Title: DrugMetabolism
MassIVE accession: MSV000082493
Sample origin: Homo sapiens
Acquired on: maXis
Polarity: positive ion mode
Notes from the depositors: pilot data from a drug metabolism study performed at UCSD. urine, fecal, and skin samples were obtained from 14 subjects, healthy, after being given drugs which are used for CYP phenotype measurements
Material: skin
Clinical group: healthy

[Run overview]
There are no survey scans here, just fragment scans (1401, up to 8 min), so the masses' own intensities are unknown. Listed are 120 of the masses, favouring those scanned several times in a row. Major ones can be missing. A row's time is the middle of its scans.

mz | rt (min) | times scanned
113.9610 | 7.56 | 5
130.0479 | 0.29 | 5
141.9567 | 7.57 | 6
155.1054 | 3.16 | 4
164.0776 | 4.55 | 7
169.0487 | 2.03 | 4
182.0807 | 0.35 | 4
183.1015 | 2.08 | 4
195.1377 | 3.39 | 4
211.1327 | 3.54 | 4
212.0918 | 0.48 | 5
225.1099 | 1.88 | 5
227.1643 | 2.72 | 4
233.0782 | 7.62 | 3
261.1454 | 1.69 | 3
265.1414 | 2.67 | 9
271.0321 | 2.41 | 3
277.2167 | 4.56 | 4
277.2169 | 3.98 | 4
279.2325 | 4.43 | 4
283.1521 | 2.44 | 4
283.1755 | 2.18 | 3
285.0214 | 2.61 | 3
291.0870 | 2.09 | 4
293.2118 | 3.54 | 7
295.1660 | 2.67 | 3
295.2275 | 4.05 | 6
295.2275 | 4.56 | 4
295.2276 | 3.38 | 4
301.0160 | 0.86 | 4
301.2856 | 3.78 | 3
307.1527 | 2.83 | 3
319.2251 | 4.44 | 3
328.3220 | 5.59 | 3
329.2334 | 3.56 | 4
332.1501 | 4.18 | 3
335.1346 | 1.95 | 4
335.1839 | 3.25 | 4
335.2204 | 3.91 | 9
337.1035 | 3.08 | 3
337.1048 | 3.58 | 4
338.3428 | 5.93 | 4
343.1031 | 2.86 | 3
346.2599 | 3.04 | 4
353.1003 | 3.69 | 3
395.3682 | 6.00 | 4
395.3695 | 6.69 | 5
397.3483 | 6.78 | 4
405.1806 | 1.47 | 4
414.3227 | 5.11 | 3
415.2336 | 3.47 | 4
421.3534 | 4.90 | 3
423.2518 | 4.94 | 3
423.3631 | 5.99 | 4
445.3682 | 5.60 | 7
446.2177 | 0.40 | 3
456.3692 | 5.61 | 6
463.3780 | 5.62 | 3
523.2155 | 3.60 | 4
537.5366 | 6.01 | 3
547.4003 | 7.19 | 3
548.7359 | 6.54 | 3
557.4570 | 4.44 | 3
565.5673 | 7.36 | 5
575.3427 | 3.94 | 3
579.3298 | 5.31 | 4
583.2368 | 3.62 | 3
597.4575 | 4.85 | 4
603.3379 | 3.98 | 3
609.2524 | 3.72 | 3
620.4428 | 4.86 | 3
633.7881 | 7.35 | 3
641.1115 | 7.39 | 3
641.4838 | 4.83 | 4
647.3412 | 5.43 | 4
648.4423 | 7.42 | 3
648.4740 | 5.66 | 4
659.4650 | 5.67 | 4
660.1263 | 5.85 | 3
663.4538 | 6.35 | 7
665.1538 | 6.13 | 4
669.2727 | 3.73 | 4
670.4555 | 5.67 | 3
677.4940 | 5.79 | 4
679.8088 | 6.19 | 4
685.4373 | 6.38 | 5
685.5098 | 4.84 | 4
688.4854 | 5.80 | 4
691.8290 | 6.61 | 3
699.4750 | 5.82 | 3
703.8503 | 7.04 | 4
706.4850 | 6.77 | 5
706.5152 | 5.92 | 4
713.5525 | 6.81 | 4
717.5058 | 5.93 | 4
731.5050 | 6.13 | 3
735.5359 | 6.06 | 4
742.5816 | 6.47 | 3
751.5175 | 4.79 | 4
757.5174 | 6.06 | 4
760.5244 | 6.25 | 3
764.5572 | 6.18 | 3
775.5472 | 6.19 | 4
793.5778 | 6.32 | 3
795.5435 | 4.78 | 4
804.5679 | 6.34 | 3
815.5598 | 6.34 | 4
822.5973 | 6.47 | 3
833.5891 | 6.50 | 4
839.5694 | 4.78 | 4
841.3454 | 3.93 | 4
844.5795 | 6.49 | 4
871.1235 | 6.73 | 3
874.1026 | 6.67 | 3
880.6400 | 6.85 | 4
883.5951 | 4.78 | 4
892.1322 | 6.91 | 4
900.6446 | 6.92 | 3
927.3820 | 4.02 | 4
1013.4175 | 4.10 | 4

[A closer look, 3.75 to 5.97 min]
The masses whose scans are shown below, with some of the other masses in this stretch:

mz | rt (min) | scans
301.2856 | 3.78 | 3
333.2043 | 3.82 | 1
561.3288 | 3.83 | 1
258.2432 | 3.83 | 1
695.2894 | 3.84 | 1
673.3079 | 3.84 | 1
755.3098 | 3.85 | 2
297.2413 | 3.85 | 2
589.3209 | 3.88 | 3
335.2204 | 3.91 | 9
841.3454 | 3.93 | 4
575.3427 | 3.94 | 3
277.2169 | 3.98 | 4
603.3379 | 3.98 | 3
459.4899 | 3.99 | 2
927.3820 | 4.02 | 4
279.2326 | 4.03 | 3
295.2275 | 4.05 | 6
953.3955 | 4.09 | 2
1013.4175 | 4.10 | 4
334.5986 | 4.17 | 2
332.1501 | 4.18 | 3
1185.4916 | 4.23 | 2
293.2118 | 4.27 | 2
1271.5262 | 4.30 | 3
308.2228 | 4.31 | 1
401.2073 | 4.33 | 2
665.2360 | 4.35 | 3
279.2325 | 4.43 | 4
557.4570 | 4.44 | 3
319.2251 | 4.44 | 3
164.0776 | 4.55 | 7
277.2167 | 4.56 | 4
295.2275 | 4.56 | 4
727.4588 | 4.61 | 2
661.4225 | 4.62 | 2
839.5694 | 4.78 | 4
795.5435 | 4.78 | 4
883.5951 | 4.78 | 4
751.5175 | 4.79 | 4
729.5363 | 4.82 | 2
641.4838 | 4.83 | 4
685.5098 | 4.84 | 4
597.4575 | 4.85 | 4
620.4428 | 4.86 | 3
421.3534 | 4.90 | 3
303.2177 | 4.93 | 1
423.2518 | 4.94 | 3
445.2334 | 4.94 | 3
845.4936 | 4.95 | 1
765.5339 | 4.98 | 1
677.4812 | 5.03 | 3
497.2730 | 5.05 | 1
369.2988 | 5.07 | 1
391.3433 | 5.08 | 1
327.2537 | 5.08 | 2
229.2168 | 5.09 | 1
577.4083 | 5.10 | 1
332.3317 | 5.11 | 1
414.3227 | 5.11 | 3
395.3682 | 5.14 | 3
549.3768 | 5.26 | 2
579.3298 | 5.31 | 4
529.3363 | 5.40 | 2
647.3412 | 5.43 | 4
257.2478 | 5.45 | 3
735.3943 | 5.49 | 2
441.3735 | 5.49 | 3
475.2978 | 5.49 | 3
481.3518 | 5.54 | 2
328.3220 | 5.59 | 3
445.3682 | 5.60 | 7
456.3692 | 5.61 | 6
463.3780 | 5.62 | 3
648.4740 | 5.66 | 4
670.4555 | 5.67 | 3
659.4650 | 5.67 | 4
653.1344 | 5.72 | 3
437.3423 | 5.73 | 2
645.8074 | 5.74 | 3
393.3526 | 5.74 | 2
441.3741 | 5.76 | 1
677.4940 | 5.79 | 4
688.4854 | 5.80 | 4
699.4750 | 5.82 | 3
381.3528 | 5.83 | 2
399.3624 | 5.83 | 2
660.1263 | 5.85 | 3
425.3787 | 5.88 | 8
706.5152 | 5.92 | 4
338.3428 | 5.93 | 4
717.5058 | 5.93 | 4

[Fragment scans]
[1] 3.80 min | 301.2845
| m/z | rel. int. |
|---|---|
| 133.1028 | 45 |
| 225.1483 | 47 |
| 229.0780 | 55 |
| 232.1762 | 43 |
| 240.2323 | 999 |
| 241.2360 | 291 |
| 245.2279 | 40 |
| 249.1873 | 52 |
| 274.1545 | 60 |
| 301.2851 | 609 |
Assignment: Ion C17H37N2O2+, likely [M+H]+ of C17H36N2O2; structure open. Estimated probability 0.80.
Peak assignments: m/z 301.2851 C17H37N2O2+ precursor; m/z 240.2323 C15H30NO+ (C2H7NO lost)

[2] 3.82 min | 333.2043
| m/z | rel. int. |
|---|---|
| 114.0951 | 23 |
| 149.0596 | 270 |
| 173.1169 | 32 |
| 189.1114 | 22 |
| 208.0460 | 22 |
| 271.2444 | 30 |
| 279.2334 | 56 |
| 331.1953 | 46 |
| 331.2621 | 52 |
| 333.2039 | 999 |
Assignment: Ion formula probably C20H29O4+. This scan alone may not settle the call. Estimated probability 0.81.
Possible structures for C20H28O4 [M+H]+ (probability): 0.06 CC(C)c1cc2c(c(O)c1O)C1(C)CCCC(C)(C)C1C(O)C2=O; 0.03 CC(C)c1c(O)c(O)c2c(c1C=O)C(O)C1C(C)(C)CCCC21C; 0.03 CC(C)c1cc2c(c(O)c1O)CC13CCCC(C)(C)C1C(O)C2O3; 0.88 none of these
Peak assignments: m/z 333.2039 C20H29O4+ precursor; m/z 189.1114 C9H17O4+ (C11H12 lost); m/z 173.1169 C9H17O3+ (C11H12O lost); m/z 149.0596 C9H9O2+ (C11H20O2 lost)

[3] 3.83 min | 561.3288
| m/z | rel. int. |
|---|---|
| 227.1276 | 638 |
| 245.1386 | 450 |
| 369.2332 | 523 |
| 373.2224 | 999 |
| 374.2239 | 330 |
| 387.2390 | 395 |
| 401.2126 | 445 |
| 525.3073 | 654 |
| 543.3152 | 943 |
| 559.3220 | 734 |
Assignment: Ion formula probably C28H49O11+.
Peak assignments: m/z 543.3152 C28H47O10+ (H2O lost); m/z 525.3073 C28H45O9+ (2 H2O lost); m/z 401.2126 C20H33O8+ (C8H16O3 lost); m/z 387.2390 C20H35O7+ (C8H14O4 lost); m/z 373.2224 C19H33O7+ (C9H16O4 lost); m/z 245.1386 C12H21O5+; m/z 227.1276 C12H19O4+

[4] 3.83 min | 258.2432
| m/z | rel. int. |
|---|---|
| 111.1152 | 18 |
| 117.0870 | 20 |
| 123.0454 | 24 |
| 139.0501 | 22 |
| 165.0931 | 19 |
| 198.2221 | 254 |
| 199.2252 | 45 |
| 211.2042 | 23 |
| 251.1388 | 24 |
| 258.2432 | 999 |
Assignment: Ion C15H32NO2+, likely [M+H]+ of C15H31NO2; structure open. Estimated probability 0.70.
Possible structures for C15H31NO2 [M+H]+ (probability): 0.34 3-(dodecylamino)propanoic acid, CCCCCCCCCCCCNCCC(=O)O; 0.03 methyl 2-aminotetradecanoate, CCCCCCCCCCCCC(N)C(=O)OC; 0.63 none of these
Peak assignments: m/z 258.2432 C15H32NO2+ precursor; m/z 211.2042 C14H27O+ (CH5NO lost); m/z 198.2221 C13H28N+ (C2H4O2 lost); m/z 111.1152 C8H15+ (C7H17NO2 lost)

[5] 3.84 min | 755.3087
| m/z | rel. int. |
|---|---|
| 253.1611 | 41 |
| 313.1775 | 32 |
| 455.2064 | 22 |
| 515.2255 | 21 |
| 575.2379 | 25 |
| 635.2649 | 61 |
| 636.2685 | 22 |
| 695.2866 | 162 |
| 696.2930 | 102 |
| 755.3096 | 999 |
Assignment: Ion formula probably C34H52NaO17+. Estimated probability 0.67.
Peak assignments: m/z 755.3096 C34H52NaO17+ precursor; m/z 695.2866 C32H48NaO15+ (C2H4O2 lost); m/z 575.2379 C28H40NaO11+ (C6H12O6 lost); m/z 253.1611 C11H25O6+

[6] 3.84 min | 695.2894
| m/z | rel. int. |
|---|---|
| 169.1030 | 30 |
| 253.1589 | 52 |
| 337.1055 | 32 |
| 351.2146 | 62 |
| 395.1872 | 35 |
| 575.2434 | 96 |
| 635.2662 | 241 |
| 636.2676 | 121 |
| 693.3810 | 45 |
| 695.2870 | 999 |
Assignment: Ion formula probably C32H48NaO15+. Estimated probability 0.57.
Peak assignments: m/z 695.2870 C32H48NaO15+ precursor; m/z 253.1589 C18H21O+

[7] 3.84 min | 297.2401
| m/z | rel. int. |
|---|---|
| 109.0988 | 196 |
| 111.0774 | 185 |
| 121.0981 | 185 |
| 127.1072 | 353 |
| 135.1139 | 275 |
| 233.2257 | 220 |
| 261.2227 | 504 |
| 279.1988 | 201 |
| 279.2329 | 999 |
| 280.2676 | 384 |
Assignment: Ion formula probably C18H33O3+. Some main peaks are unassigned, so the spectrum may be mixed.

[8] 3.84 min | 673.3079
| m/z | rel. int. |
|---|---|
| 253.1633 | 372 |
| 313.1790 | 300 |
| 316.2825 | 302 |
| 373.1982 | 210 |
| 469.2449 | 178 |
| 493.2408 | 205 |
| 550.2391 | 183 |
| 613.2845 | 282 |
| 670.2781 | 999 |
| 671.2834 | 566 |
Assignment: Ion formula probably C32H49O15+. This ion alone may not settle the call.

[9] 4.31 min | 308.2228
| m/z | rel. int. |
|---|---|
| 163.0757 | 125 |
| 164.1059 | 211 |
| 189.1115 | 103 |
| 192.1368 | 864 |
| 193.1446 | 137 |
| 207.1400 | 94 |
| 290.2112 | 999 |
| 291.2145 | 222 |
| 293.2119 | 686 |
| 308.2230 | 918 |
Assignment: Ion formula probably C18H30NO3+. Estimated probability 0.74.
Peak assignments: m/z 308.2230 C18H30NO3+ precursor; m/z 290.2112 C18H28NO2+ (H2O lost); m/z 192.1368 C12H18NO+ (C6H12O2 lost); m/z 164.1059 C10H14NO+ (C8H16O2 lost); m/z 163.0757 C10H11O2+ (C8H19NO lost)

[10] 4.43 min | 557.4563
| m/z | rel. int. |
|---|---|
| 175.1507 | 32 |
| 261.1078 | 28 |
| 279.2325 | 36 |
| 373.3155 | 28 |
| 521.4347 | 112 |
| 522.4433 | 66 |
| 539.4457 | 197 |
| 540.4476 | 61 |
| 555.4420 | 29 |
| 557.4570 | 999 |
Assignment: Ion formula C36H61O4+; adduct and structure open. Estimated probability 0.98.
Peak assignments: m/z 557.4570 C36H61O4+ precursor; m/z 539.4457 C36H59O3+ (H2O lost); m/z 521.4347 C36H57O2+ (2 H2O lost); m/z 279.2325 C18H31O2+

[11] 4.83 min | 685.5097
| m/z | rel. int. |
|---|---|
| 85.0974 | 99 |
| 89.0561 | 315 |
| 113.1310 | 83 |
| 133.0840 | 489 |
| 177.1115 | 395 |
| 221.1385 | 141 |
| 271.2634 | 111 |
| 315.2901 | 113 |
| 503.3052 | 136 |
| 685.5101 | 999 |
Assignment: Tentatively CCCCCCCCCCCCCOCCOCCOCCOCCOCCOCCOCCOCCOCCOCCOCCO or a related isomer (C35H72O12, [M+H]+). Estimated probability 0.51.
Possible structures for C35H72O12 [M+H]+ (probability): 0.37 CCCCCCCCCCCCCOCCOCCOCCOCCOCCOCCOCCOCCOCCOCCOCCO; 0.04 CC(C)CCCCCCCCCCOCCOCCOCCOCCOCCOCCOCCOCCOCCOCCOCCO; 0.59 none of these
Peak assignments: m/z 685.5101 C35H73O12+ precursor; m/z 503.3052 C22H47O12+ (C13H26 lost); m/z 315.2901 C19H39O3+; m/z 271.2634 C17H35O2+; m/z 221.1385 C10H21O5+; m/z 177.1115 C8H17O4+; m/z 133.0840 C6H13O3+; m/z 113.1310 C8H17+

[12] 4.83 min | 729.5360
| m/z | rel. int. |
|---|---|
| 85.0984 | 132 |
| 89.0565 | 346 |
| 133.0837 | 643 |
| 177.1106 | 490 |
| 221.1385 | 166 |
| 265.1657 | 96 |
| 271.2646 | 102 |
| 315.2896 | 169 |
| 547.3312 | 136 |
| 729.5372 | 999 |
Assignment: Tentatively CCCCCCCCCCCCCOCCOCCOCCOCCOCCOCCOCCOCCOCCOCCOCCOCCO or a related isomer (C37H76O13, [M+H]+). Estimated probability 0.51.
Possible structures for C37H76O13 [M+H]+ (probability): 0.36 CCCCCCCCCCCCCOCCOCCOCCOCCOCCOCCOCCOCCOCCOCCOCCOCCO; 0.06 CC(C)CCCCCCCCCCOCCOCCOCCOCCOCCOCCOCCOCCOCCOCCOCCOCCO; 0.05 CCCCCCC(CCCCC)COCCOCCOCCOCCOCCOCCOCCOCCOCCOCCOCCOCCO; 0.04 CCCCCCCC(CCCCC)OCCOCCOCCOCCOCCOCCOCCOCCOCCOCCOCCOCCO; 0.49 none of these
Peak assignments: m/z 729.5372 C37H77O13+ precursor; m/z 547.3312 C24H51O13+ (C13H26 lost); m/z 315.2896 C19H39O3+; m/z 271.2646 C17H35O2+; m/z 265.1657 C12H25O6+; m/z 221.1385 C10H21O5+; m/z 177.1106 C8H17O4+; m/z 133.0837 C6H13O3+

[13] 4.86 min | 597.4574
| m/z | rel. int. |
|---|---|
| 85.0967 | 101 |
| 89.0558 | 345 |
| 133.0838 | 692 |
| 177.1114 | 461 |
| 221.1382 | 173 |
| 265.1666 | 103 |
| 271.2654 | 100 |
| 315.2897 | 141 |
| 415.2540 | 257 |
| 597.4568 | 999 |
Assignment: Ion C31H65O10+, likely [M+H]+ of C31H64O10; structure open. Estimated probability 0.85.
Possible structures for C31H64O10 [M+H]+ (probability): 0.35 CCCCCCCCCCCCCOCCOCCOCCOCCOCCOCCOCCOCCOCCO; 0.04 CCCCCCCCCCC(C)COCCOCCOCCOCCOCCOCCOCCOCCOCCO; 0.04 CC(C)CCCCCCCCCCOCCOCCOCCOCCOCCOCCOCCOCCOCCO; 0.03 CCCCCCCC(CCCCC)OCCOCCOCCOCCOCCOCCOCCOCCOCCO; 0.54 none of these
Peak assignments: m/z 597.4568 C31H65O10+ precursor; m/z 415.2540 C18H39O10+ (C13H26 lost); m/z 315.2897 C19H39O3+; m/z 221.1382 C10H21O5+; m/z 177.1114 C8H17O4+; m/z 133.0838 C6H13O3+

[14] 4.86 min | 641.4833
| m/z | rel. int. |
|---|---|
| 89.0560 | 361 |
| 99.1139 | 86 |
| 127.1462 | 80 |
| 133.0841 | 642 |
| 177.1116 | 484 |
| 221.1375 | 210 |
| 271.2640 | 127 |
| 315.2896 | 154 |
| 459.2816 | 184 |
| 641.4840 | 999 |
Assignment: Tentatively C13-Alcohol-10-ethoxylate, CCCCCCCCCCCCCOCCOCCOCCOCCOCCOCCOCCOCCOCCOCCO or a related isomer (C33H68O11, [M+H]+). Estimated probability 0.51.
Possible structures for C33H68O11 [M+H]+ (probability): 0.34 C13-Alcohol-10-ethoxylate, CCCCCCCCCCCCCOCCOCCOCCOCCOCCOCCOCCOCCOCCOCCO; 0.03 CC(C)CCCCCCCCCCOCCOCCOCCOCCOCCOCCOCCOCCOCCOCCO; 0.63 none of these
Peak assignments: m/z 641.4840 C33H69O11+ precursor; m/z 459.2816 C20H43O11+ (C13H26 lost); m/z 315.2896 C19H39O3+; m/z 271.2640 C17H35O2+; m/z 221.1375 C10H21O5+; m/z 177.1116 C8H17O4+; m/z 133.0841 C6H13O3+; m/z 127.1462 C9H19+

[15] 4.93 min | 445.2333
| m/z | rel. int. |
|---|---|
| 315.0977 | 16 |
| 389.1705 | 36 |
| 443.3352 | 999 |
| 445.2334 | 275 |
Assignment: Ion formula C20H39NaO7P+; adduct and structure open. This ion alone may not settle the call. Some main peaks are unassigned, so the spectrum may be mixed.

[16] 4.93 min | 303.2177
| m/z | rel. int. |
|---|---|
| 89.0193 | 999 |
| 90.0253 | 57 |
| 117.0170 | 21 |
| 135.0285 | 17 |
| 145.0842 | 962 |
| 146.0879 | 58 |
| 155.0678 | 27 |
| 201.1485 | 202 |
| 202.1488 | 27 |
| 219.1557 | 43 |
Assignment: Ion C16H31O5+, likely [M+H]+ of C16H30O5; structure open. Estimated probability 0.92. Likely class: Fatty Acyls. This scan alone may not settle the call.
Possible structures for C16H30O5 [M+H]+ (probability): 0.45 dibutyl 2-butoxybutanedioate, CCCCOC(=O)CC(OCCCC)C(=O)OCCCC; 0.13 bis(2-methylpropyl) 2-(2-methylpropoxy)butanedioate, CC(C)COC(=O)CC(OCC(C)C)C(=O)OCC(C)C; 0.42 none of these
Peak assignments: m/z 201.1485 C11H21O3+ (C5H10O2 lost); m/z 145.0842 C7H13O3+ (C9H18O2 lost)

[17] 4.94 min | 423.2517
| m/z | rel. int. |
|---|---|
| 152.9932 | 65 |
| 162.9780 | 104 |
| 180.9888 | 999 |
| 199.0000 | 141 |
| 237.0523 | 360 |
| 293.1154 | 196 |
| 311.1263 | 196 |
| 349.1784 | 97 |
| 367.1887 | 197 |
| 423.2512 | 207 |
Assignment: [M+H]+ of C20H39O7P, probably dibutyl 2-dibutoxyphosphorylbutanedioate, CCCCOC(=O)CC(C(=O)OCCCC)P(=O)(OCCCC)OCCCC. Estimated probability 0.76.
Possible structures for C20H39O7P [M+H]+ (probability): 0.76 dibutyl 2-dibutoxyphosphorylbutanedioate, CCCCOC(=O)CC(C(=O)OCCCC)P(=O)(OCCCC)OCCCC; 0.24 none of these
Peak assignments: m/z 423.2512 C20H40O7P+ precursor; m/z 367.1887 C16H32O7P+ (C4H8 lost); m/z 349.1784 C16H30O6P+ (C4H10O lost); m/z 311.1263 C12H24O7P+ (C8H16 lost); m/z 293.1154 C12H22O6P+ (C8H18O lost); m/z 237.0523 C8H14O6P+ (C12H26O lost); m/z 180.9888 C4H6O6P+; m/z 162.9780 C4H4O5P+; m/z 152.9932 C3H6O5P+

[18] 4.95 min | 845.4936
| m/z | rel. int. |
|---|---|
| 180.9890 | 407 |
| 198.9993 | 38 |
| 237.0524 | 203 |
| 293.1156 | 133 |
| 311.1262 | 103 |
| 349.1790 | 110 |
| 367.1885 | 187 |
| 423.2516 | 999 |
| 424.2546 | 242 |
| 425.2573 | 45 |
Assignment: Appears at about the same time as scan 17, and the two masses fit one molecule, C20H39O7P, as [M+H]+ there and [2M+H]+ here. That would make the ion C40H79O14P2+.
Peak assignments: m/z 180.9890 C4H6O6P+

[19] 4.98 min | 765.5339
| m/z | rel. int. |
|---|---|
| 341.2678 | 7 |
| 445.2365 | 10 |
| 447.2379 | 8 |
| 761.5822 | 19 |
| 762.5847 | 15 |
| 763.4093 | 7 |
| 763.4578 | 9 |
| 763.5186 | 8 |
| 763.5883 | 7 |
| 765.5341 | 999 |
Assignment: Ion formula probably C42H79NaO8P+. This ion alone may not settle the call.

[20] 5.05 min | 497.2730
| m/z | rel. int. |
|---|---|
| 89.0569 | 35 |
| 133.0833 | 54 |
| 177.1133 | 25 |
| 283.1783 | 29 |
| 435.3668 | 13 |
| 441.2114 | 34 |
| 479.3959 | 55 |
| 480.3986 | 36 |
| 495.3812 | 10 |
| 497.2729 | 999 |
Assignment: Ion formula C24H42NaO9+; adduct and structure open. This ion alone may not settle the call.

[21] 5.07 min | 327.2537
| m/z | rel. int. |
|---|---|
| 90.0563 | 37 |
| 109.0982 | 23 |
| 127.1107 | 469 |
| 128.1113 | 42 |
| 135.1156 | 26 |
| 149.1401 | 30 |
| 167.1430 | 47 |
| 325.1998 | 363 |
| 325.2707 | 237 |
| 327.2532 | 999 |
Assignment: Ion formula probably C19H35O4+. This scan alone may not settle the call.

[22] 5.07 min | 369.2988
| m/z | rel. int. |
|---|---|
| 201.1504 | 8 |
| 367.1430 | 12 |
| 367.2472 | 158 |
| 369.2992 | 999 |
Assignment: Ion formula probably C22H41O4+. This scan alone may not settle the call.

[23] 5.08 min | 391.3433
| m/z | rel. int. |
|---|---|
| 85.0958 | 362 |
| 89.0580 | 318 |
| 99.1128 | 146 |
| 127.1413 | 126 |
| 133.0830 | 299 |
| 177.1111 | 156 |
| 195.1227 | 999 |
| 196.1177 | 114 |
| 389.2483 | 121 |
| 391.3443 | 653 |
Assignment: Ion C22H47O5+, likely [M+H]+ of C22H46O5; structure open. This scan alone may not settle the call. Estimated probability 0.74.
Possible structures for C22H46O5 [M+H]+ (probability): 0.28 2-[2-[2-(2-tetradecoxyethoxy)ethoxy]ethoxy]ethanol, CCCCCCCCCCCCCCOCCOCCOCCOCCO; 0.07 2-[2-[2-(2-tetradecan-6-yloxyethoxy)ethoxy]ethoxy]ethanol, CCCCCCCCC(CCCCC)OCCOCCOCCOCCO; 0.06 2-[2-[2-(2-tetradecan-7-yloxyethoxy)ethoxy]ethoxy]ethanol, CCCCCCCC(CCCCCC)OCCOCCOCCOCCO; 0.03 2-[2-[2-(2-tetradecan-4-yloxyethoxy)ethoxy]ethoxy]ethanol, CCCCCCCCCCC(CCC)OCCOCCOCCOCCO; 0.03 1-[2-[2-(2-hydroxyethoxy)ethoxy]ethoxy]hexadecan-2-ol, CCCCCCCCCCCCCCC(O)COCCOCCOCCO; 0.53 none of these
Peak assignments: m/z 391.3443 C22H47O5+ precursor; m/z 195.1227 C8H19O5+ (C14H28 lost)

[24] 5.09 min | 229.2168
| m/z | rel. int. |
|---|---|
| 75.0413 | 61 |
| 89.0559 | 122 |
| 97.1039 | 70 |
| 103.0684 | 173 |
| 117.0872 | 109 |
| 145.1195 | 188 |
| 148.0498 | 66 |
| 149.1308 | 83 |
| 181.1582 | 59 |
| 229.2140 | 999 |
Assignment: Ion formula C14H29O2+; adduct and structure open. This scan alone may not settle the call.

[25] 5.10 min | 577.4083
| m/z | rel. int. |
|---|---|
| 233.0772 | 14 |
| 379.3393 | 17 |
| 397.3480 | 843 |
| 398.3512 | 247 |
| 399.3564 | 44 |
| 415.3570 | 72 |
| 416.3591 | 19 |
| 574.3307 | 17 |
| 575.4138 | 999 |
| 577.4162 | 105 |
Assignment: Ion formula probably C34H57O7+. This scan alone may not settle the call.

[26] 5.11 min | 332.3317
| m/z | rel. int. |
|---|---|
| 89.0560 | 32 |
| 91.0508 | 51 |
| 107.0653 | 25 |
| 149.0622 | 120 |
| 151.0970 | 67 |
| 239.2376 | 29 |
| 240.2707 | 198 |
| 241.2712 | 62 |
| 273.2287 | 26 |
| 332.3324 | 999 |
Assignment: Ion formula probably C23H42N+.

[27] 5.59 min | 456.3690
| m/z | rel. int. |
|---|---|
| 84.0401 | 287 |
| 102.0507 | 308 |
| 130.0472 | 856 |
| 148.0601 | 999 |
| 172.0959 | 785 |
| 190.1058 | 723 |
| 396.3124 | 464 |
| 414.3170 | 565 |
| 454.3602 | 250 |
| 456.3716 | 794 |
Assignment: Ion C26H50NO5+, likely [M+H]+ of C26H49NO5; structure open. Estimated probability 0.94. Likely class: Carboxylic acids and derivatives.
Possible structures for C26H49NO5 [M+H]+ (probability): 0.12 CCCCCCCCCCCCCCCCCC(=O)NC(CCC(=O)O)C(=O)OC(C)C (in silico); 0.06 CCCCCCCCCCCCCCCCCC(=O)NC(CCC(=O)OC(C)C)C(=O)O (in silico); 0.82 none of these
Peak assignments: m/z 456.3716 C26H50NO5+ precursor; m/z 414.3170 C23H44NO5+ (C3H6 lost); m/z 396.3124 C23H42NO4+ (C3H8O lost); m/z 190.1058 C8H16NO4+; m/z 172.0959 C8H14NO3+; m/z 148.0601 C5H10NO4+

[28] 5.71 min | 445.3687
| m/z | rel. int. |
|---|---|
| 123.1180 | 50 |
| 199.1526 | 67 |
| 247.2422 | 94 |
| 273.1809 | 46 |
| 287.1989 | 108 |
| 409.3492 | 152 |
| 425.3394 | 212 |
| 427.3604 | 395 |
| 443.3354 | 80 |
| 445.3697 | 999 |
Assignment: Ion formula probably C29H49O3+.

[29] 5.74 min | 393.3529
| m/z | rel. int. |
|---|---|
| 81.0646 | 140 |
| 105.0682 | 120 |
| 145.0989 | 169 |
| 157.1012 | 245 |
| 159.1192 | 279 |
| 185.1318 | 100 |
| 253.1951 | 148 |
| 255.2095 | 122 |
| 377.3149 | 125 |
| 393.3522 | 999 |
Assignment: Ion formula C29H45+; adduct and structure open. This scan alone may not settle the call.

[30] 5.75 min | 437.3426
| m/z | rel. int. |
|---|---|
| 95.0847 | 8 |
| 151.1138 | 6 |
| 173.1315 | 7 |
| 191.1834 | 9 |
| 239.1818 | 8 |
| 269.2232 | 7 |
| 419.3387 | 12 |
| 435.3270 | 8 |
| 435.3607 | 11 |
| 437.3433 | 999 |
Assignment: Ion formula probably C30H45O2+. This scan alone may not settle the call.

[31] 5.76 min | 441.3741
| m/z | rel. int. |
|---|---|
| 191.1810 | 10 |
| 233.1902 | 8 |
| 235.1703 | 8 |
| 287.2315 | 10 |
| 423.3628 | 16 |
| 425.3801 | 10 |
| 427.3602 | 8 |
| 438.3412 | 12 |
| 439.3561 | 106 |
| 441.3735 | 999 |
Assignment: Ion formula C30H49O2+; adduct and structure open.

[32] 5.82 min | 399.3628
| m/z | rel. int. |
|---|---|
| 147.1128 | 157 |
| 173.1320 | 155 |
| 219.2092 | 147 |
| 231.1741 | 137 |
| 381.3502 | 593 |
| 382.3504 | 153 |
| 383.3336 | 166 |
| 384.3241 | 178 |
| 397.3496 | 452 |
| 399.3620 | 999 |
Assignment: Ion formula probably C28H47O+.

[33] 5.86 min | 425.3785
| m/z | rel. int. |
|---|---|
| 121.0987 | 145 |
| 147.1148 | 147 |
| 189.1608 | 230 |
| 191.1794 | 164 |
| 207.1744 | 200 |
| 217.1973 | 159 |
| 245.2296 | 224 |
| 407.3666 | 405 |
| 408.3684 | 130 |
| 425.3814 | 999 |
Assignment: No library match. No confident formula. Precursor loses H2O to 407.3666.

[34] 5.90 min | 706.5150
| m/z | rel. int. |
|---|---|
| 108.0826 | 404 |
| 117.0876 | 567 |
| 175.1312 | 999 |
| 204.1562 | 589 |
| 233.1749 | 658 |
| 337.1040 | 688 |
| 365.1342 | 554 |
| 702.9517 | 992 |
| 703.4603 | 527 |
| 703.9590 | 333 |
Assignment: Ion formula probably C41H73NO6P+. This ion alone may not settle the call. Some main peaks are unassigned, so the spectrum may be mixed.

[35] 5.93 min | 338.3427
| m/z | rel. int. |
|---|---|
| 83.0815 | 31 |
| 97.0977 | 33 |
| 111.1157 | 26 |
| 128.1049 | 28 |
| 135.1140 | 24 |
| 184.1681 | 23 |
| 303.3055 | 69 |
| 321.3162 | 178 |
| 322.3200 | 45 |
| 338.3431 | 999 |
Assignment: Tentatively the lipid FA 22:1 amide (C22H43NO, [M+H]+). Estimated probability 0.50.
Peak assignments: m/z 338.3431 C22H44NO+ precursor; m/z 321.3162 C22H41O+ (NH3 lost); m/z 303.3055 C22H39+ (H2O + NH3 lost); m/z 184.1681 C11H22NO+ (C11H22 lost); m/z 128.1049 C7H14NO+; m/z 111.1157 C8H15+

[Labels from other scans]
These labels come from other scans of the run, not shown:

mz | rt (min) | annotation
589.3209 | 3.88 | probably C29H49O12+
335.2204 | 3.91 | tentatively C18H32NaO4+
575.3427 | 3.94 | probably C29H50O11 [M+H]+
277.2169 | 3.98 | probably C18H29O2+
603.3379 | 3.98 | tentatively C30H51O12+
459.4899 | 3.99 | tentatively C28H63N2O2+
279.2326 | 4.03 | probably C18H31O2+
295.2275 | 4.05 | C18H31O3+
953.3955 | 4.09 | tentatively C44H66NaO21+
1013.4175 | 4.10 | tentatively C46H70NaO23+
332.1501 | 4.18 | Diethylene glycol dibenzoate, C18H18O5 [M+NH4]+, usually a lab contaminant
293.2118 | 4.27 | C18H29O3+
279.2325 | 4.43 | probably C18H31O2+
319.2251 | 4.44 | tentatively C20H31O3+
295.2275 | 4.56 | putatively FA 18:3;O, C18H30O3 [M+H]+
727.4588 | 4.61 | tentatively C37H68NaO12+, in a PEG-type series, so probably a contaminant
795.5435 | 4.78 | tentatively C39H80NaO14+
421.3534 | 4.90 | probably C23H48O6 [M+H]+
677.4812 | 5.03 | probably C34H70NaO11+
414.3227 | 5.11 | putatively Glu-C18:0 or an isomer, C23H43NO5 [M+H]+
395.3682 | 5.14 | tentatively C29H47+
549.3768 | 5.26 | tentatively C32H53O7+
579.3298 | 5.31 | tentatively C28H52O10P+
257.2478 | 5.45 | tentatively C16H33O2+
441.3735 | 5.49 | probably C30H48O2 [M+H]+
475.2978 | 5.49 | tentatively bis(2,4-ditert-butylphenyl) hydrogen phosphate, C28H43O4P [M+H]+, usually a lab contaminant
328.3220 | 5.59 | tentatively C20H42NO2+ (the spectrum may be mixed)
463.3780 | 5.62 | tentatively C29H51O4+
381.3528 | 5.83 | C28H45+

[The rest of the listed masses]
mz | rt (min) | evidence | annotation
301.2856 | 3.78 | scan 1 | probably C17H36N2O2 [M+H]+
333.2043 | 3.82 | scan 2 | tentatively C20H29O4+
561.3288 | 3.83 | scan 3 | tentatively C28H49O11+
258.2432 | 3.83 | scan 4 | probably C15H31NO2 [M+H]+
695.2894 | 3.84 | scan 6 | tentatively C32H48NaO15+
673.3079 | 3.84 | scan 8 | tentatively C32H49O15+
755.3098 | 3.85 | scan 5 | tentatively C34H52NaO17+
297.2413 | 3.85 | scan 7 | tentatively C18H33O3+ (the spectrum may be mixed)
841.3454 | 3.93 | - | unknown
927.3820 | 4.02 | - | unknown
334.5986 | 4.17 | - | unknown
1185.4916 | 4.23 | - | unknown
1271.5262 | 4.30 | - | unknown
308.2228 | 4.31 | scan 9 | tentatively C18H30NO3+
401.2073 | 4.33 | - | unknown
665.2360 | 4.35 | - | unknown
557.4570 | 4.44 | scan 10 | C36H61O4+
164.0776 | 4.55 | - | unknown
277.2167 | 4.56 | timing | probably [M+H-H2O]+ of the molecule that gives 295.2275 (putatively FA 18:3;O)
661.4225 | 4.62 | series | probably an ethoxylated polymer, one of a series 44.026 Da apart in neutral mass
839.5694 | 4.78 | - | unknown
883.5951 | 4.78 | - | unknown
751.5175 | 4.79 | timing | probably [M+Na]+ of the molecule that gives 729.5363 (C37H76O13), usually a lab contaminant
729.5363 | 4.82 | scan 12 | tentatively CCCCCCCCCCCCCOCCOCCOCCOCCOCCOCCOCCOCCOCCOCCOCCOCCO or an isomer, C37H76O13 [M+H]+, usually a lab contaminant
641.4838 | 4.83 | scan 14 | tentatively C13-Alcohol-10-ethoxylate or an isomer, C33H68O11 [M+H]+, usually a lab contaminant
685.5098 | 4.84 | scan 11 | tentatively CCCCCCCCCCCCCOCCOCCOCCOCCOCCOCCOCCOCCOCCOCCOCCO or an isomer, C35H72O12 [M+H]+, usually a lab contaminant
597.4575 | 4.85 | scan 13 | probably C31H64O10 [M+H]+
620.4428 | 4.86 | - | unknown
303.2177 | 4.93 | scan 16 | probably C16H30O5 [M+H]+
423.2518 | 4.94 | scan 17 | likely dibutyl 2-dibutoxyphosphorylbutanedioate, C20H39O7P [M+H]+, usually a lab contaminant
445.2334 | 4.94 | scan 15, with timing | probably [M+Na]+ of the molecule that gives 423.2518 (likely dibutyl 2-dibutoxyphosphorylbutanedioate), usually a lab contaminant
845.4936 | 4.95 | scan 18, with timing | probably [2M+H]+ of the molecule that gives 423.2518 (likely dibutyl 2-dibutoxyphosphorylbutanedioate), usually a lab contaminant
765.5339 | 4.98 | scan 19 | tentatively C42H79NaO8P+
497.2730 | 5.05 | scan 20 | probably C24H42NaO9+
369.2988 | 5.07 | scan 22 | tentatively C22H41O4+
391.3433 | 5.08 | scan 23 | probably C22H46O5 [M+H]+
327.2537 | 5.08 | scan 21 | tentatively C19H35O4+
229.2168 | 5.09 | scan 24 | probably C14H29O2+
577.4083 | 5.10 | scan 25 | tentatively C34H57O7+
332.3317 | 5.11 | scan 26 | tentatively C23H42N+
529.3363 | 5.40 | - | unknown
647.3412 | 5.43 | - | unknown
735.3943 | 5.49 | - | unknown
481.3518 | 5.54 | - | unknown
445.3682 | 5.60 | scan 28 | tentatively C29H49O3+
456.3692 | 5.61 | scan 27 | probably C26H49NO5 [M+H]+
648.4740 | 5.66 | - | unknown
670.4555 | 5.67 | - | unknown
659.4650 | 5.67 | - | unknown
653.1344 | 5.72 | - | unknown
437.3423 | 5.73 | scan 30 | tentatively C30H45O2+
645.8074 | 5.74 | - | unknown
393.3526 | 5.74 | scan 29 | probably C29H45+
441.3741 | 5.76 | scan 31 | probably C30H49O2+
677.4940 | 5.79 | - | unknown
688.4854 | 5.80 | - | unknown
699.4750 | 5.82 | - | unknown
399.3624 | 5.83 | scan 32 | tentatively C28H47O+
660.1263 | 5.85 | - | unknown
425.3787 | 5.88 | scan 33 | unknown
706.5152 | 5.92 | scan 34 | tentatively C41H73NO6P+ (the spectrum may be mixed)
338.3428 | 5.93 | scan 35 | tentatively FA 22:1 amide, C22H43NO [M+H]+, usually a lab contaminant
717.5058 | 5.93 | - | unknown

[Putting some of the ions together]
- At 4.56 min, 2 masses probably come from one molecule, putatively FA 18:3;O (C18H30O3): 295.2275 [M+H]+ and 277.2167 [M+H-H2O]+.
- At 4.82 min, 2 masses probably come from one molecule, tentatively CCCCCCCCCCCCCOCCOCCOCCOCCOCCOCCOCCOCCOCCOCCOCCOCCO or an isomer (C37H76O13), usually a lab contaminant: 729.5363 [M+H]+ and 751.5175 [M+Na]+.
- At 4.94 min, 3 masses probably come from one molecule, likely dibutyl 2-dibutoxyphosphorylbutanedioate (C20H39O7P), usually a lab contaminant: 423.2518 [M+H]+, 445.2334 [M+Na]+ and 845.4936 [2M+H]+.